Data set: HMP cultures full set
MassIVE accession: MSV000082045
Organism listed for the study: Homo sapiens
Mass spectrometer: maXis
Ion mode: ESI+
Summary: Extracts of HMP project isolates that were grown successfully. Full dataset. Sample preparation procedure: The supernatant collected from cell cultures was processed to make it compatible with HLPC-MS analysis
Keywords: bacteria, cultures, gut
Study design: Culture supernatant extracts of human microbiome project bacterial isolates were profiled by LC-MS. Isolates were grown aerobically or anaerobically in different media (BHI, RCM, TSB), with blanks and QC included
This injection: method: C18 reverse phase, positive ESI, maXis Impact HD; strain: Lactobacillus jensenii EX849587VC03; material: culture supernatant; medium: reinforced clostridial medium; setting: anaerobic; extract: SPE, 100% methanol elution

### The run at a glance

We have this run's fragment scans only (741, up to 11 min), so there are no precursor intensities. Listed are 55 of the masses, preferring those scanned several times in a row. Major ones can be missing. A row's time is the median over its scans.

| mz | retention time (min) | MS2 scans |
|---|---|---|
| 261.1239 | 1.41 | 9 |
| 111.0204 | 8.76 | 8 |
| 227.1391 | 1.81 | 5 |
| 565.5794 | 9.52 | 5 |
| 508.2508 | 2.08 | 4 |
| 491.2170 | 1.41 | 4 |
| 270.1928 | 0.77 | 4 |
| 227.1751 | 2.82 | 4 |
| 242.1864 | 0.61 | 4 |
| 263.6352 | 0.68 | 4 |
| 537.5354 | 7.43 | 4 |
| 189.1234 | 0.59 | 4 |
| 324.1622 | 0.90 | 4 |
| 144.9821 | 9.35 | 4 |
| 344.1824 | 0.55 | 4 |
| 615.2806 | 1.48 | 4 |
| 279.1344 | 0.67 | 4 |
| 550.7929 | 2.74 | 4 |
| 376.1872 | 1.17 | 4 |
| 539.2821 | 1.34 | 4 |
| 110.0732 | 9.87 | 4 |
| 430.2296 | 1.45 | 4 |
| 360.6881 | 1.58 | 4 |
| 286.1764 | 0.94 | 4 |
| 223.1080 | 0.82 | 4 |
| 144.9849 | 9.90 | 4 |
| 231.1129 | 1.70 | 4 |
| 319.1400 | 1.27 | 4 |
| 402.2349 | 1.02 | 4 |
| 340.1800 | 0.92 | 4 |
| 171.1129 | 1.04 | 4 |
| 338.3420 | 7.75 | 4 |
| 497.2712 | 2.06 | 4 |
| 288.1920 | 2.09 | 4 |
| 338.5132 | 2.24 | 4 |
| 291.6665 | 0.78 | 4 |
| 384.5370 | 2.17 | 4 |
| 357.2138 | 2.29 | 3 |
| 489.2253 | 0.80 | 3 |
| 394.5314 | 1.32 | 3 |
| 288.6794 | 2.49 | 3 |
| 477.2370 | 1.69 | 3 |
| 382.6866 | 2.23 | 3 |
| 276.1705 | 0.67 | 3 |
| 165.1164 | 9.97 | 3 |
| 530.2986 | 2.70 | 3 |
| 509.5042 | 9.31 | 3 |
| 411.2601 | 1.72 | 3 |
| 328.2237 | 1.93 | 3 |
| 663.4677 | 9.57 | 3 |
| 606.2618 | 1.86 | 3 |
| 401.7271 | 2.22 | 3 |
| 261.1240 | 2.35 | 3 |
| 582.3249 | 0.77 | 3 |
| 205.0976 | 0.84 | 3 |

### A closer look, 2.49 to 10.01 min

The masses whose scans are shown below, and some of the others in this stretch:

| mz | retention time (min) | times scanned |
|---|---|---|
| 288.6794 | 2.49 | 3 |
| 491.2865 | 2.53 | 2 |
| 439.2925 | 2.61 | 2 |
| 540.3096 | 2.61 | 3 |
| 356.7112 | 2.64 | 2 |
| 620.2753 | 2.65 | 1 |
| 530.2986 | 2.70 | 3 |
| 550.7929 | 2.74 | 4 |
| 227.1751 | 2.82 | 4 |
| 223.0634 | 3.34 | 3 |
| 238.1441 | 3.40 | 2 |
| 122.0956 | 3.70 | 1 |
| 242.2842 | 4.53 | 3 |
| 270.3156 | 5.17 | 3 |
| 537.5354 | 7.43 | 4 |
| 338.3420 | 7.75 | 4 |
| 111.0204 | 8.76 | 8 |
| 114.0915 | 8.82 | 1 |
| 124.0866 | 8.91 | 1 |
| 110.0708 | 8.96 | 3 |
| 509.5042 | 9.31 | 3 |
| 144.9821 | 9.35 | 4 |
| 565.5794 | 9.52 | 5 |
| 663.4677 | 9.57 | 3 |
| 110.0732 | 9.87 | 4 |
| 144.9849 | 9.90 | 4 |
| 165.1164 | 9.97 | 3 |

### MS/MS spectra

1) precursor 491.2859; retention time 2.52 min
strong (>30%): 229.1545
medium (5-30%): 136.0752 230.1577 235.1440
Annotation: Composition C25H39N4O6+; not identified further. Likely class: Carboxylic acids and derivatives.
Peaks: 235.1440 C13H19N2O2+; 229.1545 C11H21N2O3+; 136.0752 C8H10NO+

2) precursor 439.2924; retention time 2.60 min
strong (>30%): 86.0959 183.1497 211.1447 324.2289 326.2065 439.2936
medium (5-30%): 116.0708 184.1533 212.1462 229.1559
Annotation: C22H39N4O5+; most likely C22H38N4O5 as [M+H]+. No structure assigned. Likely class: Polypeptides.
Peaks: 439.2936 C22H39N4O5+ (precursor); 326.2065 C16H28N3O4+ loss of C6H11NO; 229.1559 C14H19N3+•; 211.1447 C11H19N2O2+; 183.1497 C10H19N2O+; 116.0708 C5H10NO2+; 86.0959 C5H12N+
Chance of each structure for C22H38N4O5 [M+H]+: CC(C)CC(N)C(=O)N1CCCC1C(=O)NC(CC(C)C)C(=O)N1CCCC1C(=O)O (in silico) 0.07; CCC(C)C(N)C(=O)N1CCCC1C(=O)NC(CC(C)C)C(=O)N1CCCC1C(=O)O (in silico) 0.04; CCC(C)C(NC(=O)C1CCCN1C(=O)C(N)CC(C)C)C(=O)N1CCCC1C(=O)O (in silico) 0.03; other 0.86

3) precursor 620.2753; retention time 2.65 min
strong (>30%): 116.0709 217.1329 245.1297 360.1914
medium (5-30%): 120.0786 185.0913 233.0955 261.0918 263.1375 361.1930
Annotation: C29H42N5O8S+; most likely C29H41N5O8S as [M+H]+. No structure assigned. Likely class: Polypeptides.
Peaks: 263.1375 C14H19N2O3+; 217.1329 C13H17N2O+; 185.0913 C8H13N2O3+; 116.0709 C5H10NO2+
Chance of each structure for C29H41N5O8S [M+H]+: CSCCC(NC(=O)C(N)CCC(=O)O)C(=O)N1CCCC1C(=O)NC(Cc1ccccc1)C(=O)N1CCCC1C(=O)O (in silico) 0.23; other 0.77

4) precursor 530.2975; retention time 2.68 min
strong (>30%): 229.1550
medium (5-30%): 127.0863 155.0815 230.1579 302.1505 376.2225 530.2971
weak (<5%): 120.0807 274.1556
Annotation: C27H40N5O6+; most likely C27H39N5O6 as [M+H]+. No structure assigned. Likely class: Polypeptides.
Peaks: 530.2971 C27H40N5O6+ (precursor); 376.2225 C20H30N3O4+ loss of C7H10N2O2; 229.1550 C11H21N2O3+; 155.0815 C7H11N2O2+; 127.0863 C6H11N2O+; 120.0807 C8H10N+
Chance of each structure for C27H39N5O6 [M+H]+: CCC(C)C(NC(=O)C1CCCN1C(=O)C(Cc1ccccc1)NC(=O)C1CCCN1C(=O)CN)C(=O)O 0.49; CC(C)CC(NC(=O)C1CCCN1C(=O)C(Cc1ccccc1)NC(=O)C1CCCN1C(=O)CN)C(=O)O 0.21; other 0.30

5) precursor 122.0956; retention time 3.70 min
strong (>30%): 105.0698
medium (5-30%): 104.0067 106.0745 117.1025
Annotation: Composition C8H12N+; not identified further. Likely class: Benzene and substituted derivatives.
Peaks: 105.0698 C8H9+ loss of NH3

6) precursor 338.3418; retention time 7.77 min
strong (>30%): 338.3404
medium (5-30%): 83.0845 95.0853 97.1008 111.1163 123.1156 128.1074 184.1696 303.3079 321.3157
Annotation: C22H44NO+; most likely C22H43NO as [M+H]+. No structure assigned. Likely class: Fatty Acyls.
Peaks: 338.3404 C22H44NO+ (precursor); 321.3157 C22H41O+ loss of NH3; 184.1696 C11H22NO+ loss of C11H22; 128.1074 C7H14NO+; 123.1156 C9H15+; 111.1163 C8H15+; 97.1008 C7H13+; 95.0853 C7H11+; 83.0845 C6H11+

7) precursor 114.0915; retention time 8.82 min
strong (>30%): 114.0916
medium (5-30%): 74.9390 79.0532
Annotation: Composition C6H12NO+; not identified further.
Peaks: 114.0916 C6H12NO+ (precursor); 79.0532 C6H7+ loss of H2O + NH3

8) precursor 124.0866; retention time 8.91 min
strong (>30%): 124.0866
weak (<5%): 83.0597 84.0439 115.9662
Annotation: Composition C6H10N3+; not identified further.
Peaks: 124.0866 C6H10N3+ (precursor); 83.0597 C4H7N2+ loss of C2H3N

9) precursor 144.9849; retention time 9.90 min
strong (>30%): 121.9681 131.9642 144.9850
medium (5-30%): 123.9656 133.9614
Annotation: Reads as inorganic or metal-containing ion. This scan alone may not settle the call.

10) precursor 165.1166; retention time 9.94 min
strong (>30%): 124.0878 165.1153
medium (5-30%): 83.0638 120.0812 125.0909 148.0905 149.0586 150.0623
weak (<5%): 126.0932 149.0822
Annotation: Neutral losses: NH3 to 148.0905. Fragments with one fitting formula: 120.0812 C8H10N+.

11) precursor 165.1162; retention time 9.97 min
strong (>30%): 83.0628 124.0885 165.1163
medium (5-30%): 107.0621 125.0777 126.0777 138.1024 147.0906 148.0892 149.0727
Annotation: Possibly a dimer of the ion at 83.0628. Neutral losses: NH3 to 148.0892.

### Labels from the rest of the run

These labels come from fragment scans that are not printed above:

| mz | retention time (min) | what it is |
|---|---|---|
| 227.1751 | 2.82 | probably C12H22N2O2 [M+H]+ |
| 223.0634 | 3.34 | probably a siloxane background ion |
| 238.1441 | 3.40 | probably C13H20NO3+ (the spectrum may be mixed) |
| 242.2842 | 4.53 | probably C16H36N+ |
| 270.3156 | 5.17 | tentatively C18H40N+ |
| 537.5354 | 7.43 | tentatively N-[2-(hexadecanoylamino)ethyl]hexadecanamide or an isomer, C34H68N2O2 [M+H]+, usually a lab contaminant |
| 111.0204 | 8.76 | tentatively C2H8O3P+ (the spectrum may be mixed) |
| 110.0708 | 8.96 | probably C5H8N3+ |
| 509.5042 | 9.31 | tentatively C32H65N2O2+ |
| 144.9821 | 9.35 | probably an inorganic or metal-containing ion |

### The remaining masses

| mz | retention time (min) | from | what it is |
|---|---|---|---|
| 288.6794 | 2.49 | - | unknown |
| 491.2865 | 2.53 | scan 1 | C25H39N4O6+ |
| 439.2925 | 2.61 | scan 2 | probably C22H38N4O5 [M+H]+ |
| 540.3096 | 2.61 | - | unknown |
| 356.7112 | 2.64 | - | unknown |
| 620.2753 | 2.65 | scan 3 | probably C29H41N5O8S [M+H]+ |
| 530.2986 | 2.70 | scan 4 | probably C27H39N5O6 [M+H]+ |
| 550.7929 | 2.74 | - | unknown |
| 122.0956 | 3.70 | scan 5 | C8H12N+ |
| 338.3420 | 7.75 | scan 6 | probably C22H43NO [M+H]+ |
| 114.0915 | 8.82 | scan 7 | C6H12NO+ |
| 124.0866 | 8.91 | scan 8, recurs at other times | C6H10N3+ (perhaps background, or a peak's tail) |
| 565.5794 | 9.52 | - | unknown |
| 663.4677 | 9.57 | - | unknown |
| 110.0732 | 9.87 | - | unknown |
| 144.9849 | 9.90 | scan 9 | probably an inorganic or metal-containing ion |
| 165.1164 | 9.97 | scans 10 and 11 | unknown |